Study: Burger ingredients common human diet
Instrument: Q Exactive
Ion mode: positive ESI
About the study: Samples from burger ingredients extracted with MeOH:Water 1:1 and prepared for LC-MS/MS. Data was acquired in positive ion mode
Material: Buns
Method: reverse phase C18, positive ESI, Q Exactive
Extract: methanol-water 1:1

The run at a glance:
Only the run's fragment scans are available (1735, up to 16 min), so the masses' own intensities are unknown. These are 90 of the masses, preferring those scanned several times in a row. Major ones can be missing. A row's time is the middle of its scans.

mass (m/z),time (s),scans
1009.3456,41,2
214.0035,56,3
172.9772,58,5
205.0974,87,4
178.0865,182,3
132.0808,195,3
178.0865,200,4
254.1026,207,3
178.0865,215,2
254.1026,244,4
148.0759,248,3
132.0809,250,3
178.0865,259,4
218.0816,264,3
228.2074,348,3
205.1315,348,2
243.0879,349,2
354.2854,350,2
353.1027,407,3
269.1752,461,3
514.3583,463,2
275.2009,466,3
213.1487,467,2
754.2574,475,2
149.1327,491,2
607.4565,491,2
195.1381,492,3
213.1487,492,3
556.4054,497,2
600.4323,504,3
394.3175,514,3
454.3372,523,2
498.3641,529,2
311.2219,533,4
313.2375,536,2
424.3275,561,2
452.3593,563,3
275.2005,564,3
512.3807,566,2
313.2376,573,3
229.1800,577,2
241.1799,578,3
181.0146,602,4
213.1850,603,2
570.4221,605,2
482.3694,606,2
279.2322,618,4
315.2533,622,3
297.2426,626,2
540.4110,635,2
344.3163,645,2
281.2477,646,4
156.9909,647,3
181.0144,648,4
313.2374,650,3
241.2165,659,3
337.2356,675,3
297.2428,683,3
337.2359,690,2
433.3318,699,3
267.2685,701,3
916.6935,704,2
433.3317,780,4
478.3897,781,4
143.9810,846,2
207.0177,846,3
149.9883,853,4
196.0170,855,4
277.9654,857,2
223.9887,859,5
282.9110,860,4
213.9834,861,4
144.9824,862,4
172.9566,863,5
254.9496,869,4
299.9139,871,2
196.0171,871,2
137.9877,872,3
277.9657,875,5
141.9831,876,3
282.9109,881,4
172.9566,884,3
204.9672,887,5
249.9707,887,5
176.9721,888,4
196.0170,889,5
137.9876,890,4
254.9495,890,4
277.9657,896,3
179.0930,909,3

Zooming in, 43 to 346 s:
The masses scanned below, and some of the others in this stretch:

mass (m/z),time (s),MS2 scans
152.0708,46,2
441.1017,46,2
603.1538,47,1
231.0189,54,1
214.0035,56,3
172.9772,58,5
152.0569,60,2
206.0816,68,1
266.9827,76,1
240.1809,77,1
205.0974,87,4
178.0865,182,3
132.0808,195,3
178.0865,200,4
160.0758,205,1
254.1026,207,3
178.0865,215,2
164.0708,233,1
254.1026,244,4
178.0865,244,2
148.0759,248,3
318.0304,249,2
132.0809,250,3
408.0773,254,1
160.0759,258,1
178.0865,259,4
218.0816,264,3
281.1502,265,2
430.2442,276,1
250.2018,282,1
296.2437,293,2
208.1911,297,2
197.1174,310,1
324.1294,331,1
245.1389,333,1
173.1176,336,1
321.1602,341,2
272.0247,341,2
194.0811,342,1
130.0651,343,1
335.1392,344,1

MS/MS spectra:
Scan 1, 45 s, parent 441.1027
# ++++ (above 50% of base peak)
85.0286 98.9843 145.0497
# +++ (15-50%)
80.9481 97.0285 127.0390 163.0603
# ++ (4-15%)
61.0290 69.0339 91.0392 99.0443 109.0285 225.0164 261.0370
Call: Ion C12H26O15P+, likely [M+H]+ of C12H25O15P; structure open.
Assigned peaks:
- m/z 61.0290 C2H5O2+
- m/z 69.0339 C4H5O+
- m/z 85.0286 C4H5O2+
- m/z 91.0392 C3H7O3+
- m/z 97.0285 C5H5O2+
- m/z 98.9843 H4O4P+
- m/z 99.0443 C5H7O2+
- m/z 109.0285 C6H5O2+
- m/z 127.0390 C6H7O3+
- m/z 145.0497 C6H9O4+
- m/z 163.0603 C6H11O5+
- m/z 225.0164 C6H10O7P+
- m/z 261.0370 C6H14O9P+

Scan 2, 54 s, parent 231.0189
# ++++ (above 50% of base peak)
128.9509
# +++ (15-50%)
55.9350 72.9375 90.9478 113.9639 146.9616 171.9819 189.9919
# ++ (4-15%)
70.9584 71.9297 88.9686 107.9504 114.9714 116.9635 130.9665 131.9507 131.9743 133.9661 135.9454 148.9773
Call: Reads as inorganic or metal-containing ion.

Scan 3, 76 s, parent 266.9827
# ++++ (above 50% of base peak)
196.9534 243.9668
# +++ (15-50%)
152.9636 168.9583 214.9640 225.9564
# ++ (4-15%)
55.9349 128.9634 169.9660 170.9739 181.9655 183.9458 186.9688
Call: Reads as inorganic or metal-containing ion.

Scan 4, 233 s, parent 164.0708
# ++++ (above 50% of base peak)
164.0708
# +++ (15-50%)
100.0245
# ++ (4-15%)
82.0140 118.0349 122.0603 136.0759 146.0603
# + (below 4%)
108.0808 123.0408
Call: The ion is C9H10NO2+. This ion alone may not settle the call.

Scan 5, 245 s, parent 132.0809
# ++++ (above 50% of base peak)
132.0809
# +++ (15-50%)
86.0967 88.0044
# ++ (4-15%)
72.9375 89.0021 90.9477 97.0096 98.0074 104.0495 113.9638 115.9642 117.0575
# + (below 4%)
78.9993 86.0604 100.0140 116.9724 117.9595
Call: The ion is C9H10N+. May be an in-source fragment.

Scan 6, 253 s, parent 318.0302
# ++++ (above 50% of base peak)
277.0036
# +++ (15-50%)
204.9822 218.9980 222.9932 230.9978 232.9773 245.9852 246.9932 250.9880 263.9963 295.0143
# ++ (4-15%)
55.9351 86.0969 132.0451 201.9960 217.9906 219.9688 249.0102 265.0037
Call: Likely iron adduct ion: FeC13H14N2O4+.

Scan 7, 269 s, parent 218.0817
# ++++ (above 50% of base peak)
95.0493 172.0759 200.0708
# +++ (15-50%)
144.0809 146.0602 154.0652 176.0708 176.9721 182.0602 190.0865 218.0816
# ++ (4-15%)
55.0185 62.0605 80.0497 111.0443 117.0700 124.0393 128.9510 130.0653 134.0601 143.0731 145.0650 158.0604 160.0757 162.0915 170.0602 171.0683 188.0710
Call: The ion is C12H12NO3+.
Assigned peaks:
- m/z 55.0185 C3H3O+
- m/z 80.0497 C5H6N+
- m/z 95.0493 C6H7O+
- m/z 111.0443 C6H7O2+
- m/z 117.0700 C9H9+
- m/z 124.0393 C6H6NO2+ (loss of C6H6O)
- m/z 130.0653 C9H8N+ (loss of C3H4O3)
- m/z 134.0601 C8H8NO+ (loss of C4H4O2)
- m/z 144.0809 C10H10N+ (loss of C2H2O3)
- m/z 145.0650 C10H9O+ (loss of C2H3NO2)
- m/z 146.0602 C9H8NO+ (loss of C3H4O2)
- m/z 154.0652 C11H8N+ (loss of CH2O2 + H2O)
- m/z 158.0604 C10H8NO+ (loss of C2H4O2)
- m/z 160.0757 C10H10NO+ (loss of C2H2O2)
- m/z 162.0915 C10H12NO+ (loss of C2O2)
- m/z 170.0602 C11H8NO+ (loss of CH4O2)
- m/z 172.0759 C11H10NO+ (loss of CH2O2)
- m/z 176.0708 C10H10NO2+ (loss of C2H2O)
- m/z 182.0602 C12H8NO+ (loss of 2 H2O)
- m/z 188.0710 C11H10NO2+ (loss of CH2O)
- m/z 190.0865 C11H12NO2+ (loss of CO)
- m/z 200.0708 C12H10NO2+ (loss of H2O)
- m/z 218.0816 precursor

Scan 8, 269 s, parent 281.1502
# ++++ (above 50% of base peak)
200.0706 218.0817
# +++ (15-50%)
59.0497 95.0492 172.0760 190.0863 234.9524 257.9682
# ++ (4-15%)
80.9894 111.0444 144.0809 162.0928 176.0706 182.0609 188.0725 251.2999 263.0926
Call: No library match. Ranked ion formulas (unconfirmed): C14H21N2O4+, score 0.76. Top candidate: [M+H]+ of C14H20N2O4. If C14H21N2O4+: peaks explained: 218.0817 C12H12NO3+, 200.0706 C12H10NO2+, 190.0863 C11H12NO2+, 182.0609 C12H8NO+, 176.0706 C10H10NO2+, 172.0760 C11H10NO+, 144.0809 C10H10N+, 111.0444 C6H7O2+, 95.0492 C6H7O+, 59.0497 C3H7O+. Mass differences fit C3H9NO2 to 190.0863.

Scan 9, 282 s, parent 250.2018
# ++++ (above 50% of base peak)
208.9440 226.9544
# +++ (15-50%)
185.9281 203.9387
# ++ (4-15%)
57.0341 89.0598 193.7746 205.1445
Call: Reads as inorganic or metal-containing ion.

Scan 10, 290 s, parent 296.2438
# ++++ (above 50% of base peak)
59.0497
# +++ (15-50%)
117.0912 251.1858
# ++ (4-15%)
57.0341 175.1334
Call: Ion C14H34NO5+, likely [M+NH4]+ of C14H30O5; structure open.
Assigned peaks:
- m/z 57.0341 C3H5O+
- m/z 59.0497 C3H7O+
- m/z 117.0912 C6H13O2+
- m/z 251.1858 C12H27O5+ (loss of C2H7N)
Possible structures for C14H30O5 [M+NH4]+ (probability):
- CCOCC(C)OCC(C)OCC(C)OCC(C)O (0.27)
- 2-[2-[2-(2-ethoxypropoxy)propoxy]propoxy]propan-1-ol, CCOC(C)COC(C)COC(C)COC(C)CO (0.08)
- CCOCCCOCCCOCCCOCCCO (in silico) (0.03)
- none of these (0.62)

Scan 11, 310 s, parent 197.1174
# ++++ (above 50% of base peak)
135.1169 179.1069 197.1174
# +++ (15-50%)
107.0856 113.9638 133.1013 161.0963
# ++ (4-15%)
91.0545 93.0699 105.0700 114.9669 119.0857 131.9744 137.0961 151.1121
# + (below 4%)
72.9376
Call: [M+H]+, C11H16O3, CC1(C)CC(O)CC2(C)OC(=O)C=C12, Loliolide [level 2]. Class: Benzofurans.
Assigned peaks:
- m/z 91.0545 C7H7+
- m/z 93.0699 C7H9+
- m/z 105.0700 C8H9+ (loss of C3H8O3)
- m/z 107.0856 C8H11+ (loss of C3H6O3)
- m/z 119.0857 C9H11+ (loss of C2H6O3)
- m/z 133.1013 C10H13+ (loss of CH2O2 + H2O)
- m/z 135.1169 C10H15+ (loss of CH2O3)
- m/z 137.0961 C9H13O+ (loss of C2H4O2)
- m/z 151.1121 C10H15O+ (loss of CH2O2)
- m/z 161.0963 C11H13O+ (loss of 2 H2O)
- m/z 179.1069 C11H15O2+ (loss of H2O)
- m/z 197.1174 precursor

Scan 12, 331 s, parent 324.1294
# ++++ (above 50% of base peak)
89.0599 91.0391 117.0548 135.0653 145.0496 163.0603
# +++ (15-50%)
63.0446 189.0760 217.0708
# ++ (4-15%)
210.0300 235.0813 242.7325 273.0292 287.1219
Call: The ion is C12H22NO9+. Class: Carboxylic acids and derivatives.
Assigned peaks:
- m/z 63.0446 C2H7O2+
- m/z 89.0599 C4H9O2+
- m/z 91.0391 C3H7O3+
- m/z 117.0548 C5H9O3+
- m/z 135.0653 C5H11O4+
- m/z 145.0496 C6H9O4+
- m/z 163.0603 C6H11O5+
- m/z 189.0760 C8H13O5+
- m/z 217.0708 C9H13O6+
- m/z 235.0813 C9H15O7+ (loss of C3H7NO2)

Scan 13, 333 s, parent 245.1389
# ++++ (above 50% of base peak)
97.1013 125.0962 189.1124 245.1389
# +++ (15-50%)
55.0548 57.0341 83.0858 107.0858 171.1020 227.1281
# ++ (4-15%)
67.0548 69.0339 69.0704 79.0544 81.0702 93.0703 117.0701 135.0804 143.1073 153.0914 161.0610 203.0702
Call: The ion is C12H21O5+.
Assigned peaks:
- m/z 55.0548 C4H7+
- m/z 57.0341 C3H5O+
- m/z 67.0548 C5H7+
- m/z 69.0339 C4H5O+
- m/z 69.0704 C5H9+
- m/z 79.0544 C6H7+
- m/z 81.0702 C6H9+
- m/z 83.0858 C6H11+
- m/z 93.0703 C7H9+
- m/z 97.1013 C7H13+
- m/z 107.0858 C8H11+
- m/z 117.0701 C9H9+
- m/z 125.0962 C8H13O+
- m/z 135.0804 C9H11O+
- m/z 143.1073 C8H15O2+
- m/z 153.0914 C9H13O2+ (loss of C3H8O3)
- m/z 171.1020 C9H15O3+ (loss of C3H6O2)
- m/z 189.1124 C9H17O4+ (loss of C3H4O)
- m/z 227.1281 C12H19O4+ (loss of H2O)
- m/z 245.1389 precursor

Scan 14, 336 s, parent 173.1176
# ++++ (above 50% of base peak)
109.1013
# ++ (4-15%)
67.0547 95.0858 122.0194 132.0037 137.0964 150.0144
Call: Ion C9H17O3+, likely [M+H]+ of C9H16O3; structure open.
Assigned peaks:
- m/z 67.0547 C5H7+
- m/z 95.0858 C7H11+ (loss of C2H6O3)
- m/z 109.1013 C8H13+ (loss of CH2O2 + H2O)
- m/z 137.0964 C9H13O+ (loss of 2 H2O)
Possible structures for C9H16O3 [M+H]+ (probability):
- FA 9:1+1O, O=CCCCCCCCC(=O)O (0.11)
- 8-oxo-nonanoic acid, CC(=O)CCCCCCC(=O)O (0.09)
- none of these (0.80)

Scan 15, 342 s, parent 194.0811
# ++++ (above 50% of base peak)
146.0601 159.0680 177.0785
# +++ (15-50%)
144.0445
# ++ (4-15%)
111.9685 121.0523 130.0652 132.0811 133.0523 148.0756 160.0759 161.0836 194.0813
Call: Ion C10H12NO3+, likely [M+H]+ of C10H11NO3; structure open.
Assigned peaks:
- m/z 121.0523 C7H7NO+•
- m/z 130.0652 C9H8N+ (loss of CH2O2 + H2O)
- m/z 132.0811 C9H10N+ (loss of CH2O3)
- m/z 133.0523 C8H7NO+•
- m/z 144.0445 C9H6NO+
- m/z 146.0601 C9H8NO+ (loss of CH4O2)
- m/z 148.0756 C9H10NO+ (loss of CH2O2)
- m/z 159.0680 C10H9NO+•
- m/z 177.0785 C10H11NO2+•
- m/z 194.0813 precursor

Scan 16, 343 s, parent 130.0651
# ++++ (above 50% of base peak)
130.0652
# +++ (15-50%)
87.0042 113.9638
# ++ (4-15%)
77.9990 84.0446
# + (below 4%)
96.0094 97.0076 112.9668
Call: Ion formula probably C9H8N+. The call may need more than this one scan.

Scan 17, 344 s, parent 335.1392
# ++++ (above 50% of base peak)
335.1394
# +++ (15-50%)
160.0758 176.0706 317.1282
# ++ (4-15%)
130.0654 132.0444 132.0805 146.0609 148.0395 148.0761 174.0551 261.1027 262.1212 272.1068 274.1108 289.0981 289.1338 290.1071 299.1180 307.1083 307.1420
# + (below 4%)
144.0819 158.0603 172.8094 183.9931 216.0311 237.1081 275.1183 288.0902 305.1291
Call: Ion C20H19N2O3+, likely [M+H]+ of C20H18N2O3; structure open.
Assigned peaks:
- m/z 130.0654 C9H8N+
- m/z 132.0444 C8H6NO+
- m/z 132.0805 C9H10N+
- m/z 144.0819 C10H10N+
- m/z 146.0609 C9H8NO+
- m/z 148.0395 C8H6NO2+
- m/z 148.0761 C9H10NO+
- m/z 158.0603 C10H8NO+
- m/z 160.0758 C10H10NO+
- m/z 174.0551 C10H8NO2+
- m/z 176.0706 C10H10NO2+
- m/z 261.1027 C17H13N2O+ (loss of C3H6O2)
- m/z 272.1068 C19H14NO+ (loss of CH5NO2)
- m/z 274.1108 C18H14N2O+•
- m/z 275.1183 C18H15N2O+ (loss of C2H4O2)
- m/z 289.0981 C18H13N2O2+ (loss of C2H6O)
- m/z 289.1338 C19H17N2O+ (loss of CH2O2)
- m/z 299.1180 C20H15N2O+ (loss of 2 H2O)
- m/z 305.1291 C19H17N2O2+ (loss of CH2O)
- m/z 307.1083 C18H15N2O3+ (loss of C2H4)
- m/z 317.1282 C20H17N2O2+ (loss of H2O)
- m/z 335.1394 precursor

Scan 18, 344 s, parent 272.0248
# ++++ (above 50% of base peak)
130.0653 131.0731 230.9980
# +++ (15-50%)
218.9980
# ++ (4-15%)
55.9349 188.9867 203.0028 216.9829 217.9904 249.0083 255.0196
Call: Likely iron adduct ion: FeC12H12N2O2+.

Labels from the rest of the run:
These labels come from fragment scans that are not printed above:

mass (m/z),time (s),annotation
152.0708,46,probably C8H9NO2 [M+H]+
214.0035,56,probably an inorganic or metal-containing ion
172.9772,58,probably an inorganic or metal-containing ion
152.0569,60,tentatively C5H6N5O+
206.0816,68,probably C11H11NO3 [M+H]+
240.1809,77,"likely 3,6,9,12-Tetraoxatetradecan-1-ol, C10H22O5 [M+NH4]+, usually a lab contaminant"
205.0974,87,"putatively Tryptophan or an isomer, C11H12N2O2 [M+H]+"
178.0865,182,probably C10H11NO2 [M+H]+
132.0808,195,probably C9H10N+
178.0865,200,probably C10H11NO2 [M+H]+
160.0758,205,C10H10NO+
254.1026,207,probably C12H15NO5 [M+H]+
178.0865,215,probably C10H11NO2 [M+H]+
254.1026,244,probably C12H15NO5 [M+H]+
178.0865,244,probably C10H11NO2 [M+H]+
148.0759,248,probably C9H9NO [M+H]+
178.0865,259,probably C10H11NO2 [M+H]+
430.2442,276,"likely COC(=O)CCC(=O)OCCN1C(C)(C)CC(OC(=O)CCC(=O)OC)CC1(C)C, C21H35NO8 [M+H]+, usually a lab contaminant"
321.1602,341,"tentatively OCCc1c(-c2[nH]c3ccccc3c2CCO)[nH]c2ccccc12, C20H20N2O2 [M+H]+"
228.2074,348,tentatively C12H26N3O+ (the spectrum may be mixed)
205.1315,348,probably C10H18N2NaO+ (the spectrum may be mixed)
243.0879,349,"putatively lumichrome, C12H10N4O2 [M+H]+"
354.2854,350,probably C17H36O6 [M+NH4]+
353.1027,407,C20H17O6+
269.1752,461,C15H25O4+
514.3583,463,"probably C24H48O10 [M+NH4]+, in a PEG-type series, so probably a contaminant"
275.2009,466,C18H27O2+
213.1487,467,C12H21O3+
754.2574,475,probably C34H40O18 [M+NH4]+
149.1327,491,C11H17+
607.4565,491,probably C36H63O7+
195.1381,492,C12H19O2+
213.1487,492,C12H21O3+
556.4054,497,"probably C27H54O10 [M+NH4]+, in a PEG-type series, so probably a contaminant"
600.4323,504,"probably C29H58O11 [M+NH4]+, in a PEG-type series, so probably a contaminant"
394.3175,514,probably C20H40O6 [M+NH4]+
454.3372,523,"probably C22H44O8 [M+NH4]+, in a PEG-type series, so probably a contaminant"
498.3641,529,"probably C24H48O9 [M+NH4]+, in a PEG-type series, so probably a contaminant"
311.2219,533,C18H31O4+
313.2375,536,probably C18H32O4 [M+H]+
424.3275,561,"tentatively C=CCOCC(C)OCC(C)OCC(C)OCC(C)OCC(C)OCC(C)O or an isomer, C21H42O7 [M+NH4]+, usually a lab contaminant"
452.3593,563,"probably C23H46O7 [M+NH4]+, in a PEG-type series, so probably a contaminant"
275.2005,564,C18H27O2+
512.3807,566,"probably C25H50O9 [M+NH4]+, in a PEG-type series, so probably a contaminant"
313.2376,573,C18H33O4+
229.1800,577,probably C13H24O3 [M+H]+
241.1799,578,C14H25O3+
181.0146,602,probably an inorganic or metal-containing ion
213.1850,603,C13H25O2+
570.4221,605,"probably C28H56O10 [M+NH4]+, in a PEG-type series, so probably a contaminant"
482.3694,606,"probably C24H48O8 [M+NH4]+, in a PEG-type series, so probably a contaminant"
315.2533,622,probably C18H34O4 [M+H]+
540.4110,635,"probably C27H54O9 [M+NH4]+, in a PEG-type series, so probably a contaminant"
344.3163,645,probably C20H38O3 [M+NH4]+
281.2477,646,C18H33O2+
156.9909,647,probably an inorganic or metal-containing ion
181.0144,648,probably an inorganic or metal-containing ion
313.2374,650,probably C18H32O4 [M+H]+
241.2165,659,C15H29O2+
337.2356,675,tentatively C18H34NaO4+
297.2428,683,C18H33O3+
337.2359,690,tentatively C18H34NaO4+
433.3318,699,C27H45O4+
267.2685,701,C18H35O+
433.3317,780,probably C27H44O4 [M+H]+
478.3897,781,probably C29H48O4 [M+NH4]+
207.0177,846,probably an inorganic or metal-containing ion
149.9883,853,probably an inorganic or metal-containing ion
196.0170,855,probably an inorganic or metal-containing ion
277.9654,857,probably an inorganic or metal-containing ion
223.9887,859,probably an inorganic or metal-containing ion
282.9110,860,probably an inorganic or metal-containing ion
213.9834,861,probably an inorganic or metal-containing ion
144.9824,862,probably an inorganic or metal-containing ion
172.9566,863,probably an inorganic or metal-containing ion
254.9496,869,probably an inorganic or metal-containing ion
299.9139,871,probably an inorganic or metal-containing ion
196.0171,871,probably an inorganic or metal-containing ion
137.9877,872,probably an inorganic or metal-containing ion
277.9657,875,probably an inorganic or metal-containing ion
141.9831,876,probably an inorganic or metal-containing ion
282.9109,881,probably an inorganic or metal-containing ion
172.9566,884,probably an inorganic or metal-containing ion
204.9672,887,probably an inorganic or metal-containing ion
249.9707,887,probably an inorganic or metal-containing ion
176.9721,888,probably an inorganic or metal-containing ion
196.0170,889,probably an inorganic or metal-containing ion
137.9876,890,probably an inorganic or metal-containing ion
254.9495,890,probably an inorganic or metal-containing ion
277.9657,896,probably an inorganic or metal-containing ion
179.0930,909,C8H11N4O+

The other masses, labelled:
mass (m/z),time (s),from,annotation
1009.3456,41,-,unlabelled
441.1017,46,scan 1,probably C12H25O15P [M+H]+
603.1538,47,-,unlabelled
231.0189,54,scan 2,probably an inorganic or metal-containing ion
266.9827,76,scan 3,probably an inorganic or metal-containing ion
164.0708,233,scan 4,probably C9H10NO2+
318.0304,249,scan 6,probably an iron adduct ion
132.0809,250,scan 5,probably C9H10N+
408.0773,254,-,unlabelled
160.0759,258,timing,probably [M+H-H2O]+ of the molecule that gives 178.0865 (C10H11NO2)
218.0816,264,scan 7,C12H12NO3+
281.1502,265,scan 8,unlabelled
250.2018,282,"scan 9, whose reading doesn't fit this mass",unlabelled
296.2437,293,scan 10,probably C14H30O5 [M+NH4]+
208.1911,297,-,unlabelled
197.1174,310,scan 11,"putatively Loliolide, C11H16O3 [M+H]+"
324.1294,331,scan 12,C12H22NO9+
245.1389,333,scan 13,C12H21O5+
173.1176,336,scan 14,probably C9H16O3 [M+H]+
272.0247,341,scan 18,probably an iron adduct ion
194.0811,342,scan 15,probably C10H11NO3 [M+H]+
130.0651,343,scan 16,tentatively C9H8N+
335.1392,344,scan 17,probably C20H18N2O3 [M+H]+
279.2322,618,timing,probably [M+H-2H2O]+ of the molecule that gives 315.2533 (C18H34O4)
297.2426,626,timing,probably [M+H-H2O]+ of the molecule that gives 315.2533 (C18H34O4)
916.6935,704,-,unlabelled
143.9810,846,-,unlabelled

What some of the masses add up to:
- At 259 s, 2 masses probably come from one molecule, C10H11NO2: 178.0865 [M+H]+ and 160.0759 [M+H-H2O]+.
- At 622 s, 3 masses probably come from one molecule, C18H34O4: 315.2533 [M+H]+, 297.2426 [M+H-H2O]+ and 279.2322 [M+H-2H2O]+.